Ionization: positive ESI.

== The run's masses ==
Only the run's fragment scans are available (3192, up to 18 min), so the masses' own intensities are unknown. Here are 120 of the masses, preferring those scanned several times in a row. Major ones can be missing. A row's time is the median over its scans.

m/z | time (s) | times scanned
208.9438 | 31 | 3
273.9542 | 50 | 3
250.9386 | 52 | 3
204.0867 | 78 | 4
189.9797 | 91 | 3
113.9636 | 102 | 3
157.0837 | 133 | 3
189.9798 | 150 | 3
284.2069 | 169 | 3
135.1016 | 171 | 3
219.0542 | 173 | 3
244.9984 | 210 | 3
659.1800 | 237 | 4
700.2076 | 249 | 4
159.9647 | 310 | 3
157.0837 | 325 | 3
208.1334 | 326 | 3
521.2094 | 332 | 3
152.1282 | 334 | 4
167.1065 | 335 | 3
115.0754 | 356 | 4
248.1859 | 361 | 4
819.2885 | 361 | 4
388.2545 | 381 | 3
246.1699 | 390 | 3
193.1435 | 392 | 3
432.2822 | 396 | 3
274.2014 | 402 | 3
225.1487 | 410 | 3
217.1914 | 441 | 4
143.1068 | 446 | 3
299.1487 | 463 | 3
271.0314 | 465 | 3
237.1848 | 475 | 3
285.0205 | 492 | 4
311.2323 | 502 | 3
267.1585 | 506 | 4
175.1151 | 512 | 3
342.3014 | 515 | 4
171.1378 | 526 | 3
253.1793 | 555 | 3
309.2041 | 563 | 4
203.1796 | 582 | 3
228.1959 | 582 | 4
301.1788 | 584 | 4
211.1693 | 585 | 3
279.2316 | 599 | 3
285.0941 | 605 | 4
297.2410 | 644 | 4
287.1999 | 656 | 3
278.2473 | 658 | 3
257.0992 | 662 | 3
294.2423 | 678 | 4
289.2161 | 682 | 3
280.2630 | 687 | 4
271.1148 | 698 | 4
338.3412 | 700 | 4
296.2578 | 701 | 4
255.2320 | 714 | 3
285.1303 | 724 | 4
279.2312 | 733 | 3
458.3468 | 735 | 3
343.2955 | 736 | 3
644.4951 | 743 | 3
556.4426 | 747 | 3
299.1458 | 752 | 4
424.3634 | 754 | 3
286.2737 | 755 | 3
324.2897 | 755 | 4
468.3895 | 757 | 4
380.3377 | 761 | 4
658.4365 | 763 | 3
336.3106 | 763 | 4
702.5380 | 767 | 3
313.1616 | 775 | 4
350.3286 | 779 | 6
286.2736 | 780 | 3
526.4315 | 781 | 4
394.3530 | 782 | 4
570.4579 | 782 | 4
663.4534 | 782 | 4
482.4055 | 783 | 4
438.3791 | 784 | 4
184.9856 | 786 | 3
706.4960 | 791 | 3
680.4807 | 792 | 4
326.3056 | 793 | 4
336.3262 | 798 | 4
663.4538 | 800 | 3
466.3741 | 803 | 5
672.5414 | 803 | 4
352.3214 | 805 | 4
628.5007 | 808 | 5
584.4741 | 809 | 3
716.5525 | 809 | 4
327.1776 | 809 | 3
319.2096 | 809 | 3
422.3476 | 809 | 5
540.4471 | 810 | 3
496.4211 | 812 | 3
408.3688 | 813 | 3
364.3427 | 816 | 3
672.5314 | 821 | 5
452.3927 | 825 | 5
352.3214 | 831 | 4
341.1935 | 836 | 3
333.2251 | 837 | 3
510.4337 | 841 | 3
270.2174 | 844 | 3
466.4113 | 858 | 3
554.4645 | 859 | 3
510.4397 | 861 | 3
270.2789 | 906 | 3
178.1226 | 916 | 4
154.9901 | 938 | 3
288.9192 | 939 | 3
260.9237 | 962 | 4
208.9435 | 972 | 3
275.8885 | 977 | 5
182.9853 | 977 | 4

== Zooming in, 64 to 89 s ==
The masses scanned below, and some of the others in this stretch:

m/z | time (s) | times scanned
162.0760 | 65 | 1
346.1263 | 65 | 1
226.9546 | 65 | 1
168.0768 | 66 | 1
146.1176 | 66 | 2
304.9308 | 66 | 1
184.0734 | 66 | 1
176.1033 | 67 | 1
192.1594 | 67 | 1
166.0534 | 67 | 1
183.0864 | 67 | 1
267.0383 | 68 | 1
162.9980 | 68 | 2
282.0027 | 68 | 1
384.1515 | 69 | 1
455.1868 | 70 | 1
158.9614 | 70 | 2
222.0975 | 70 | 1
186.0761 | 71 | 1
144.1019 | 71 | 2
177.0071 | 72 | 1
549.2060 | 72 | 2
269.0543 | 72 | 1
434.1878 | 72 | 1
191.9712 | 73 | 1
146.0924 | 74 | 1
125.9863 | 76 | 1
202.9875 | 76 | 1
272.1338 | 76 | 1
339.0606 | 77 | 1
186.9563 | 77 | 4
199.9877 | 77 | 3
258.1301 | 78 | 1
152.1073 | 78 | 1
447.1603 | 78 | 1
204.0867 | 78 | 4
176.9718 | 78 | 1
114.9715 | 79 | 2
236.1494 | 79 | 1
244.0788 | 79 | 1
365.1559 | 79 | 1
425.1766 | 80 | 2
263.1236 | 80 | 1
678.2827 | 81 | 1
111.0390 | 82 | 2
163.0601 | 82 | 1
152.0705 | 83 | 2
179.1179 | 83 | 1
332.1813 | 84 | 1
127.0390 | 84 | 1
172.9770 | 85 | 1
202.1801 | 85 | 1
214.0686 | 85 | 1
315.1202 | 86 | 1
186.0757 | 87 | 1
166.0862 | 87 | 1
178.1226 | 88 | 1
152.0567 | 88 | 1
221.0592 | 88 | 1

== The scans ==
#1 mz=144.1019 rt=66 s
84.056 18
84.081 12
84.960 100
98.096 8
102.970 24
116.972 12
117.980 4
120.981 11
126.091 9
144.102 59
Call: Composition C7H14NO2+; not identified further. Much of the strong signal is not assigned to this ion.

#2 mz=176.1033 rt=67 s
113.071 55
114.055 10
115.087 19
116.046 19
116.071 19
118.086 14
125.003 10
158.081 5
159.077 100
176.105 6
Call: Tentative: Citrulline (C6H13N3O3, [M+H]+), N=C(O)NCCCC(N)C(=O)O, or a close isomer.
Peaks: 176.105 = C6H14N3O3+ precursor; 159.077 = C6H11N2O3+ (loss of NH3); 116.071 = C5H10NO2+ (loss of CH4N2O); 115.087 = C5H11N2O+ (loss of CH3NO2); 114.055 = C5H8NO2+ (loss of CH6N2O); 113.071 = C5H9N2O+ (loss of CH5NO2)

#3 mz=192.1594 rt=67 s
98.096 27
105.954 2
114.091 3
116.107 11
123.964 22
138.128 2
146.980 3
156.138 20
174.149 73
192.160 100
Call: [M+H]+ of Triisopropanolamine (C9H21NO3); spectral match. CC(O)CN(CC(C)O)CC(C)O.
Peaks: 192.160 = C9H22NO3+ precursor; 174.149 = C9H20NO2+ (loss of H2O); 156.138 = C9H18NO+ (loss of 2 H2O); 138.128 = C9H16N+ (loss of 3 H2O); 116.107 = C6H14NO+ (loss of C3H8O2); 114.091 = C6H12NO+; 98.096 = C6H12N+

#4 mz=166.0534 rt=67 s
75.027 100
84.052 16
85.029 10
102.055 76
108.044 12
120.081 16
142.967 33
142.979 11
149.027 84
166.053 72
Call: Tentatively Methionine sulfoxide, C[S+]([O-])CCC(N)C(=O)O (C5H11NO3S, [M+H]+). The call may need more than this one scan. (p = 0.61).
Chance of each structure for C5H11NO3S [M+H]+: Methionine sulfoxide, C[S+]([O-])CCC(N)C(=O)O, p=61%; not listed, p=39%
Peaks: 166.053 = C5H12NO3S+ precursor; 149.027 = C5H9O3S+ (loss of NH3); 102.055 = C4H8NO2+ (loss of CH4OS); 85.029 = C4H5O2+; 75.027 = C3H7S+ (loss of C2H5NO3)

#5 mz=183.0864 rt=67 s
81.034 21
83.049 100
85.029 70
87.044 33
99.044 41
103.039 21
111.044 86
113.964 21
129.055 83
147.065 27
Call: Likely Mannitol, OCC(O)C(O)C(O)C(O)CO or a close isomer (C6H14O6, [M+H]+). (p = 0.72).
Peaks: 147.065 = C6H11O4+ (loss of 2 H2O); 129.055 = C6H9O3+ (loss of 3 H2O); 111.044 = C6H7O2+; 103.039 = C4H7O3+; 99.044 = C5H7O2+; 87.044 = C4H7O2+; 85.029 = C4H5O2+; 83.049 = C5H7O+; 81.034 = C5H5O+

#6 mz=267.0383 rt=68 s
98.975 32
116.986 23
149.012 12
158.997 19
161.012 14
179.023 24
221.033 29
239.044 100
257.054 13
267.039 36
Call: Reads as metal adduct ion. (p = 0.75)

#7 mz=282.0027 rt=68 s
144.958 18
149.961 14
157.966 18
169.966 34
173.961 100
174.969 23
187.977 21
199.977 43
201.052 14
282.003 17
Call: Reads as inorganic or metal-containing ion. (p = 0.80)

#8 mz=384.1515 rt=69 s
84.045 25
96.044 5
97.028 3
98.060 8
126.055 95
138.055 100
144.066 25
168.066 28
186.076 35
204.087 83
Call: [M+H]+ of C14H25NO11: Gal.beta.1-4GlcNAc, CC(=O)NC1C(O)OC(CO)C(OC2OC(CO)C(O)C(O)C2O)C1O, or an isomer much like it. (p = 1.00).
Chance of each structure for C14H25NO11 [M+H]+: Gal.beta.1-4GlcNAc, CC(=O)NC1C(O)OC(CO)C(OC2OC(CO)C(O)C(O)C2O)C1O, p=28%; Glycan Lacto-N-biose, CC(=O)NC1C(O)OC(CO)C(O)C1OC1OC(CO)C(O)C(O)C1O, p=14%; beta-Galp-(1->6)-GlcNAcp, CC(=O)NC1C(O)OC(COC2OC(CO)C(O)C(O)C2O)C(O)C1O, p=7%; beta-GalpNAc-(1->2)-Galp, CC(=O)NC1C(OC2C(O)OC(CO)C(O)C2O)OC(CO)C(O)C1O, p=3%; not listed, p=48%
Peaks: 204.087 = C8H14NO5+ (loss of C6H12O6); 186.076 = C8H12NO4+ (loss of C6H14O7); 168.066 = C8H10NO3+; 144.066 = C6H10NO3+; 138.055 = C7H8NO2+; 126.055 = C6H8NO2+; 98.060 = C5H8NO+; 96.044 = C5H6NO+; 84.045 = C4H6NO+

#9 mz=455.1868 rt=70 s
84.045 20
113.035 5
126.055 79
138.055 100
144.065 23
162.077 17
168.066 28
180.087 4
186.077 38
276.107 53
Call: [M+H]+ of C17H30N2O12: (NAG)(MUR)-None, CC(=O)NC1C(OC2C(CO)OC(O)C(N)C2OC(C)C(=O)O)OC(CO)C(O)C1O, or an isomer much like it. (p = 0.91). Class: Organooxygen compounds.
Peaks: 276.107 = C11H18NO7+ (loss of C6H13NO5); 186.077 = C8H12NO4+; 168.066 = C8H10NO3+; 162.077 = C6H12NO4+; 144.065 = C6H10NO3+; 138.055 = C7H8NO2+; 126.055 = C6H8NO2+; 113.035 = C4H5N2O2+; 84.045 = C4H6NO+

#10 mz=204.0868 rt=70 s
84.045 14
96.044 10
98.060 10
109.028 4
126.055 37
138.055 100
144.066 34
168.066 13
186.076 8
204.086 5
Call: Composition C8H14NO5+; not identified further. (p = 1.00).
Peaks: 204.086 = C8H14NO5+ precursor; 186.076 = C8H12NO4+ (loss of H2O); 168.066 = C8H10NO3+ (loss of 2 H2O); 144.066 = C6H10NO3+ (loss of C2H4O2); 138.055 = C7H8NO2+; 126.055 = C6H8NO2+ (loss of C2H6O3); 109.028 = C6H5O2+; 98.060 = C5H8NO+ (loss of C3H6O4); 96.044 = C5H6NO+ (loss of C3H8O4); 84.045 = C4H6NO+ (loss of C4H8O4)

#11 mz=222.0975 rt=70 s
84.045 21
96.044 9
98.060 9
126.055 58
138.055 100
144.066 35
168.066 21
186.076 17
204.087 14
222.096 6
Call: Neutral formula C8H15NO6 ([M+H]+); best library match N-acetylglucosamine, SMILES CC(=O)NC1C(O)OC(CO)C(O)C1O. Alternative with the same formula: N-Acetyl-D-Mannosamine (CC(=O)NC(C=O)C(O)C(O)C(O)CO).
Peaks: 222.096 = C8H16NO6+ precursor; 204.087 = C8H14NO5+ (loss of H2O); 186.076 = C8H12NO4+ (loss of 2 H2O); 168.066 = C8H10NO3+ (loss of 3 H2O); 144.066 = C6H10NO3+ (loss of C2H6O3); 138.055 = C7H8NO2+; 126.055 = C6H8NO2+; 98.060 = C5H8NO+ (loss of C3H8O5); 96.044 = C5H6NO+; 84.045 = C4H6NO+ (loss of C4H10O5)

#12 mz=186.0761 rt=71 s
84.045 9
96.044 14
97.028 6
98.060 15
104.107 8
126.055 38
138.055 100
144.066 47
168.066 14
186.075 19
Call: Comes out with scan 11, and the two masses fit one molecule, C8H15NO6, as [M+H]+ there and [M+H-2H2O]+ here. That would make the ion C8H12NO4+.
Peaks: 186.075 = C8H12NO4+ precursor; 168.066 = C8H10NO3+ (loss of H2O); 144.066 = C6H10NO3+ (loss of C2H2O); 138.055 = C7H8NO2+ (loss of CH4O2); 126.055 = C6H8NO2+ (loss of C2H4O2); 98.060 = C5H8NO+ (loss of C3H4O3); 97.028 = C5H5O2+ (loss of C3H7NO2); 96.044 = C5H6NO+ (loss of C3H6O3); 84.045 = C4H6NO+ (loss of C4H6O3)

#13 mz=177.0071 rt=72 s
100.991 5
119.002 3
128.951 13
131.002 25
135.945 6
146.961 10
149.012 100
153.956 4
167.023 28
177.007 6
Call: Reads as metal adduct ion. (p = 0.85)

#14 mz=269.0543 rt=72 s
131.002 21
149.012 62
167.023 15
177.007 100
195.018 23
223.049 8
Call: Reads as metal adduct ion. (p = 0.77)

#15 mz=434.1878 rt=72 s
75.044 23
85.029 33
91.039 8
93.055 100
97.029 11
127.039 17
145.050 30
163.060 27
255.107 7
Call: Likely formula C15H28O13 ([M+NH4]+, ion C15H32NO13+). (p = 0.97). Class: Glycerolipids.
Chance of each structure for C15H28O13 [M+NH4]+: OCC(O)COC1OC(COC2OC(CO)C(O)C(O)C2O)C(O)C(O)C1O, p=9%; OCC1OC(OCC(O)COC2OC(CO)C(O)C(O)C2O)C(O)C(O)C1O, p=5%; 2-(D-glucopyranosyloxy)-3-hydroxypropyl D-galactopyranoside, OCC(COC1OC(CO)C(O)C(O)C1O)OC1OC(CO)C(O)C(O)C1O, p=4%; not listed, p=82%
Peaks: 255.107 = C9H19O8+ (loss of C6H13NO5); 163.060 = C6H11O5+; 145.050 = C6H9O4+; 127.039 = C6H7O3+; 97.029 = C5H5O2+; 93.055 = C3H9O3+; 91.039 = C3H7O3+; 85.029 = C4H5O2+; 75.044 = C3H7O2+

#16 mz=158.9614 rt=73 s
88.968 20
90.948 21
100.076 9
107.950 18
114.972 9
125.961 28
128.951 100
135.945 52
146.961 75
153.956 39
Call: Reads as salt cluster ion. (p = 0.80)

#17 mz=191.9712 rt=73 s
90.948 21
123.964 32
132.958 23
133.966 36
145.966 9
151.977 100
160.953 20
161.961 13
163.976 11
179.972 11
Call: Reads as inorganic or metal-containing ion. (p = 0.80)

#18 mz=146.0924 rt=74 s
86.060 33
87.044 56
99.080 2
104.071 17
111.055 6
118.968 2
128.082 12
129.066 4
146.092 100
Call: [M+H]+ of 4-guanidinobutanoic acid (C5H11N3O2); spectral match. N=C(N)NCCCC(=O)O No standard was run, so an isomer is possible.
Peaks: 146.092 = C5H12N3O2+ precursor; 129.066 = C5H9N2O2+ (loss of NH3); 128.082 = C5H10N3O+ (loss of H2O); 111.055 = C5H7N2O+ (loss of H2O + NH3); 104.071 = C4H10NO2+ (loss of CH2N2); 87.044 = C4H7O2+ from *CCCC(=O)O; 86.060 = C4H8NO+ (loss of CH4N2O)

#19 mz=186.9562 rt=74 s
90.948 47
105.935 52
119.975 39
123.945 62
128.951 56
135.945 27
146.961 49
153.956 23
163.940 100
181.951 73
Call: Reads as inorganic or metal-containing ion. (p = 0.80)

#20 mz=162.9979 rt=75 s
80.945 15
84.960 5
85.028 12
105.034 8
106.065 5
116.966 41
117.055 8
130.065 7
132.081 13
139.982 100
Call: Reads as inorganic or metal-containing ion. (p = 0.80)

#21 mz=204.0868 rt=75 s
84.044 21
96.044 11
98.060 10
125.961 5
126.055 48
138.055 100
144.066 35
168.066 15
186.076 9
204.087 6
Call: Composition C8H14NO5+; not identified further. (p = 1.00). Class: Organooxygen compounds.
Peaks: 204.087 = C8H14NO5+ precursor; 186.076 = C8H12NO4+ (loss of H2O); 168.066 = C8H10NO3+ (loss of 2 H2O); 144.066 = C6H10NO3+ (loss of C2H4O2); 138.055 = C7H8NO2+; 126.055 = C6H8NO2+ (loss of C2H6O3); 98.060 = C5H8NO+ (loss of C3H6O4); 96.044 = C5H6NO+ (loss of C3H8O4); 84.044 = C4H6NO+ (loss of C4H8O4)

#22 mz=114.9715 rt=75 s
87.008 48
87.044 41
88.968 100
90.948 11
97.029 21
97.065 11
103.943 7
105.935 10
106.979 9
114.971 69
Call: No confident formula. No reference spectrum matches.

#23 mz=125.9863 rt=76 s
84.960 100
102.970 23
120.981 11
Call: Probably not a sample metabolite as such: calcium adduct ion, CaC3H4NO2+. (p = 0.65)

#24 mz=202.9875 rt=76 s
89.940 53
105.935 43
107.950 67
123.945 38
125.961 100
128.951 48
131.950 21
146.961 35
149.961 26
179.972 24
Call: Reads as inorganic or metal-containing ion. (p = 0.80)

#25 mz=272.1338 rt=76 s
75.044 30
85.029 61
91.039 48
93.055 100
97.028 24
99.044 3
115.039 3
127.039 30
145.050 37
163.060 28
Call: Composition C9H22NO8+; not identified further. (p = 1.00).
Peaks: 163.060 = C6H11O5+; 145.050 = C6H9O4+; 127.039 = C6H7O3+; 97.028 = C5H5O2+; 93.055 = C3H9O3+ (loss of C6H13NO5); 91.039 = C3H7O3+ (loss of C6H15NO5); 85.029 = C4H5O2+; 75.044 = C3H7O2+ (loss of C6H15NO6)

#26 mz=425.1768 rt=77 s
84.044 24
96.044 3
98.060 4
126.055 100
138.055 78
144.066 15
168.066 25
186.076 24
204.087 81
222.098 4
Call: [M+H]+ of C16H28N2O11; a weak lead is NAGOS-2, CC(=O)NC1C(O)OC(CO)C(OC2OC(CO)C(O)C(O)C2NC(C)=O)C1O or something close to it. (p = 0.53).
Chance of each structure for C16H28N2O11 [M+H]+: NAGOS-2, CC(=O)NC1C(O)OC(CO)C(OC2OC(CO)C(O)C(O)C2NC(C)=O)C1O, p=35%; GlcpNAc-(1->3)-GalpNAc, CC(=O)NC1C(OC2C(O)C(CO)OC(O)C2NC(C)=O)OC(CO)C(O)C1O, p=20%; CC(=O)NC1C(O)OC(COC2OC(CO)C(O)C(O)C2NC(C)=O)C(O)C1O, p=5%; alpha-GalpNAc-(1->3)-GalfNAc, CC(=O)NC1C(OC2C(NC(C)=O)C(O)OC2C(O)CO)OC(CO)C(O)C1O, p=4%; not listed, p=36%
Peaks: 222.098 = C8H16NO6+; 204.087 = C8H14NO5+; 186.076 = C8H12NO4+; 168.066 = C8H10NO3+; 144.066 = C6H10NO3+; 138.055 = C7H8NO2+; 126.055 = C6H8NO2+; 84.044 = C4H6NO+

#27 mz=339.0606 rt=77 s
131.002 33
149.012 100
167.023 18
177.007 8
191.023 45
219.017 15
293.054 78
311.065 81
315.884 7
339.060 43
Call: Reads as metal adduct ion. (p = 0.57)

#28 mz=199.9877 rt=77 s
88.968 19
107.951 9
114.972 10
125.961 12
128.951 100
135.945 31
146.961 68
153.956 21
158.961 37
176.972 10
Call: Reads as inorganic or metal-containing ion. (p = 0.80)

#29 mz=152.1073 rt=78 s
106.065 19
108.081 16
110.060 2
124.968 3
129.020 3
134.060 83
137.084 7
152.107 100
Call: Best ion formula, uncertain: C9H14NO+.

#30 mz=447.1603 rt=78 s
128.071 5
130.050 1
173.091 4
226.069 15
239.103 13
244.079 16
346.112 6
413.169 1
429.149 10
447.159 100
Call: Elutes with scan 26, and the two masses fit one molecule, C16H28N2O11, as [M+H]+ there and [M+Na]+ here. Going by this scan only: Losses from the precursor: H2O to 429.149. Formula candidates: C18H27N2O11+, score 0.61; C22H27N2O6S+, score 0.13. The first would be C18H26N2O11 as [M+H]+. Under C18H27N2O11+: fragment formulas: 429.149 C18H25N2O10+, 346.112 C14H20NO9+, 239.103 C11H15N2O4+, 173.091 C7H13N2O3+, 130.050 C5H8NO3+, 128.071 C6H10NO2+. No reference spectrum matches.

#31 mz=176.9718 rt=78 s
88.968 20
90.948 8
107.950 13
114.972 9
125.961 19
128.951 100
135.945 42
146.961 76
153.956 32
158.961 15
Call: Reads as inorganic or metal-containing ion. (p = 0.80)

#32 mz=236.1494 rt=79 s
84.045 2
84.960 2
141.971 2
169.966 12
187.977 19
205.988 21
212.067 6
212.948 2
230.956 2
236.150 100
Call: No confident formula. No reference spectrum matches.

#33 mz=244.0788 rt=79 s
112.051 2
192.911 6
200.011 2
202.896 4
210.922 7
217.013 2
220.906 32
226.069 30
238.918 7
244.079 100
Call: Likely formula C8H15NO6 ([M+Na]+, ion C8H15NNaO6+).

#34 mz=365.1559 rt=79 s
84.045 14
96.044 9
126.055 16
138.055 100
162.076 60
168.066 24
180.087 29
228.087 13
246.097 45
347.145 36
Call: Likely formula C14H24N2O9 ([M+H]+, ion C14H25N2O9+). (p = 0.87).
Chance of each structure for C14H26N2O10 [M+H-H2O]+: CC(=O)NC1C(OC(C(O)CO)C(O)C(N)C=O)OC(CO)C(O)C1O, p=7%; beta-glucosaminyl-(1->4)-N-acetyl-glucosamine, CC(=O)NC1C(O)OC(CO)C(OC2OC(CO)C(O)C(O)C2N)C1O, p=5%; not listed, p=88%
Peaks: 347.145 = C14H23N2O8+ (loss of H2O); 246.097 = C10H16NO6+ (loss of C4H9NO3); 228.087 = C10H14NO5+ (loss of C4H11NO4); 180.087 = C6H14NO5+ (loss of C8H11NO4); 168.066 = C8H10NO3+ (loss of C6H15NO6); 162.076 = C6H12NO4+; 138.055 = C7H8NO2+; 126.055 = C6H8NO2+; 96.044 = C5H6NO+; 84.045 = C4H6NO+

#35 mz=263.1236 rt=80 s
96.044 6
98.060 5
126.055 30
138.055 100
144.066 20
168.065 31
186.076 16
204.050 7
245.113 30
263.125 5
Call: Likely formula C10H18N2O6 ([M+H]+, ion C10H19N2O6+). (p = 0.98).
Chance of each structure for C10H18N2O6 [M+H]+: CC(=O)NC1C(O)OC(CO)C(O)C1NC(C)=O, p=41%; CC(=O)NC1OC(CO)C(O)C(O)C1NC(C)=O, p=33%; CC(=O)NC(C=O)C(NC(C)=O)C(O)C(O)CO, p=4%; CC(=O)NCC1OC(O)C(NC(C)=O)C(O)C1O, p=3%; not listed, p=19%
Peaks: 263.125 = C10H19N2O6+ precursor; 245.113 = C10H17N2O5+ (loss of H2O); 204.050 = C7H10NO6+ (loss of C3H9N); 186.076 = C8H12NO4+ (loss of C2H7NO2); 168.065 = C8H10NO3+; 144.066 = C6H10NO3+ (loss of C4H9NO3); 138.055 = C7H8NO2+; 126.055 = C6H8NO2+ (loss of C4H11NO4); 98.060 = C5H8NO+ (loss of C5H11NO5); 96.044 = C5H6NO+ (loss of C5H13NO5)

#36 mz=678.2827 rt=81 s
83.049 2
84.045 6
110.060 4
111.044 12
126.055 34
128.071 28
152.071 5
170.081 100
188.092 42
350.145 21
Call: Formula candidates: C26H48NO19+, score 0.51. Under C26H48NO19+: assigned ions: 350.145 C14H24NO9+, 188.092 C8H14NO4+, 170.081 C8H12NO3+, 152.071 C8H10NO2+, 128.071 C6H10NO2+, 126.055 C6H8NO2+, 111.044 C6H7O2+, 110.060 C6H8NO+, 84.045 C4H6NO+. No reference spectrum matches.

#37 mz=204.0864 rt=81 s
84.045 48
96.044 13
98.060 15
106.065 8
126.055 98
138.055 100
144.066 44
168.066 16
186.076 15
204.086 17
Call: Composition C8H14NO5+; not identified further. (p = 1.00). Class: Organooxygen compounds.
Peaks: 204.086 = C8H14NO5+ precursor; 186.076 = C8H12NO4+ (loss of H2O); 168.066 = C8H10NO3+ (loss of 2 H2O); 144.066 = C6H10NO3+ (loss of C2H4O2); 138.055 = C7H8NO2+; 126.055 = C6H8NO2+ (loss of C2H6O3); 106.065 = C7H8N+; 98.060 = C5H8NO+ (loss of C3H6O4); 96.044 = C5H6NO+ (loss of C3H8O4); 84.045 = C4H6NO+ (loss of C4H8O4)

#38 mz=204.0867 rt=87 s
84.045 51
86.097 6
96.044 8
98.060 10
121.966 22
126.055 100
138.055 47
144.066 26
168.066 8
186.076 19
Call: Composition C8H14NO5+; not identified further. (p = 1.00).
Peaks: 186.076 = C8H12NO4+ (loss of H2O); 168.066 = C8H10NO3+ (loss of 2 H2O); 144.066 = C6H10NO3+ (loss of C2H4O2); 138.055 = C7H8NO2+; 126.055 = C6H8NO2+ (loss of C2H6O3); 98.060 = C5H8NO+ (loss of C3H6O4); 96.044 = C5H6NO+ (loss of C3H8O4); 86.097 = C5H12N+ (loss of C3H2O5); 84.045 = C4H6NO+ (loss of C4H8O4)

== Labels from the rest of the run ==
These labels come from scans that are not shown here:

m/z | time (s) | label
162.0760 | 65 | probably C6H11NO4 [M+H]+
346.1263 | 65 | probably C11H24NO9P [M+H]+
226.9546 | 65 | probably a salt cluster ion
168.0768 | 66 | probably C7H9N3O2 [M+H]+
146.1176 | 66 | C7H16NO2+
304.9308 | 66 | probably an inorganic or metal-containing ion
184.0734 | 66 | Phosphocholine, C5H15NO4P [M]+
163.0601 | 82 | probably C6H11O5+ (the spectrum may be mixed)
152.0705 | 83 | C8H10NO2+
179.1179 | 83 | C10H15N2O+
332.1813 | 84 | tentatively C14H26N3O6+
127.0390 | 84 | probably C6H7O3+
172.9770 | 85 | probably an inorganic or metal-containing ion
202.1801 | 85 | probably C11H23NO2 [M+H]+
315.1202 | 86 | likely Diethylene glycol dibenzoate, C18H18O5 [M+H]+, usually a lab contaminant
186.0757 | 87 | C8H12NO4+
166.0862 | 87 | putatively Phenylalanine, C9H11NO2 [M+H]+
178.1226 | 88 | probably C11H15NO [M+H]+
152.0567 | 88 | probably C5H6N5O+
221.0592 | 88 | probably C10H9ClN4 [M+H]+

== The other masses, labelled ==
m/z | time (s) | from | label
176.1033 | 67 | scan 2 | tentatively Citrulline or an isomer, C6H13N3O3 [M+H]+
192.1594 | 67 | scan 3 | putatively Triisopropanolamine, C9H21NO3 [M+H]+, usually a lab contaminant
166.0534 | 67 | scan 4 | tentatively Methionine sulfoxide, C5H11NO3S [M+H]+
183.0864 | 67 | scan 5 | likely Mannitol or an isomer, C6H14O6 [M+H]+
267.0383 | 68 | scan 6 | probably a metal adduct ion
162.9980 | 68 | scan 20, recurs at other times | probably an inorganic or metal-containing ion (perhaps background, or a peak's tail)
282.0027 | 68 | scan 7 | probably an inorganic or metal-containing ion
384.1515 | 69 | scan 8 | Gal.beta.1-4GlcNAc or an isomer, C14H25NO11 [M+H]+
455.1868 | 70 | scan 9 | (NAG)(MUR)-None or an isomer, C17H30N2O12 [M+H]+
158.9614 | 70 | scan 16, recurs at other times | probably a salt cluster ion (perhaps background, or a peak's tail)
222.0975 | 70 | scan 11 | putatively N-acetylglucosamine or an isomer, C8H15NO6 [M+H]+
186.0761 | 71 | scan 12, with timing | probably [M+H-2H2O]+ of the molecule that gives 222.0975 (putatively N-acetylglucosamine or an isomer)
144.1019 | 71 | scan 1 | probably C7H14NO2+ (the spectrum may be mixed)
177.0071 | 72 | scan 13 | probably a metal adduct ion
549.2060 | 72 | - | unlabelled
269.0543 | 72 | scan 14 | probably a metal adduct ion
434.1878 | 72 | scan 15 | probably C15H28O13 [M+NH4]+
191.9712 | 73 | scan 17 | probably an inorganic or metal-containing ion
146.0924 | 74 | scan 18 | putatively 4-guanidinobutanoic acid, C5H11N3O2 [M+H]+
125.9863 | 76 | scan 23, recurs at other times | probably a calcium adduct ion (perhaps background, or a peak's tail)
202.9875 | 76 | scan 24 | probably an inorganic or metal-containing ion
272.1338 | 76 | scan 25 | C9H22NO8+
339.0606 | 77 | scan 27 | probably a metal adduct ion
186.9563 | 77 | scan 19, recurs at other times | probably an inorganic or metal-containing ion (perhaps background, or a peak's tail)
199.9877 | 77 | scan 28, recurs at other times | probably an inorganic or metal-containing ion (perhaps background, or a peak's tail)
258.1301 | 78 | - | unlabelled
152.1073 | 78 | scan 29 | tentatively C9H14NO+
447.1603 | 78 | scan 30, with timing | probably [M+Na]+ of the molecule that gives 425.1766 (tentatively NAGOS-2 or an isomer)
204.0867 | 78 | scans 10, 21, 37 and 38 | C8H14NO5+
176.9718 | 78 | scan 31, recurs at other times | probably an inorganic or metal-containing ion (perhaps background, or a peak's tail)
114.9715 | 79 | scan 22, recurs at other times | unlabelled (perhaps background, or a peak's tail)
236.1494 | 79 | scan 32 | unlabelled
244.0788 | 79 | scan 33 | probably C8H15NO6 [M+Na]+
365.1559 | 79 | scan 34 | probably C14H24N2O9 [M+H]+
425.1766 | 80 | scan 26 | tentatively NAGOS-2 or an isomer, C16H28N2O11 [M+H]+
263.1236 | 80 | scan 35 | probably C10H18N2O6 [M+H]+
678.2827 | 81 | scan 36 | unlabelled
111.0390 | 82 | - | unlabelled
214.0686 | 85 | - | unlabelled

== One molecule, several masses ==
- At 70 s, 2 masses probably come from one molecule, putatively N-acetylglucosamine or an isomer (C8H15NO6): 222.0975 [M+H]+ and 186.0761 [M+H-2H2O]+.
- At 80 s, 2 masses probably come from one molecule, tentatively NAGOS-2 or an isomer (C16H28N2O11): 425.1766 [M+H]+ and 447.1603 [M+Na]+.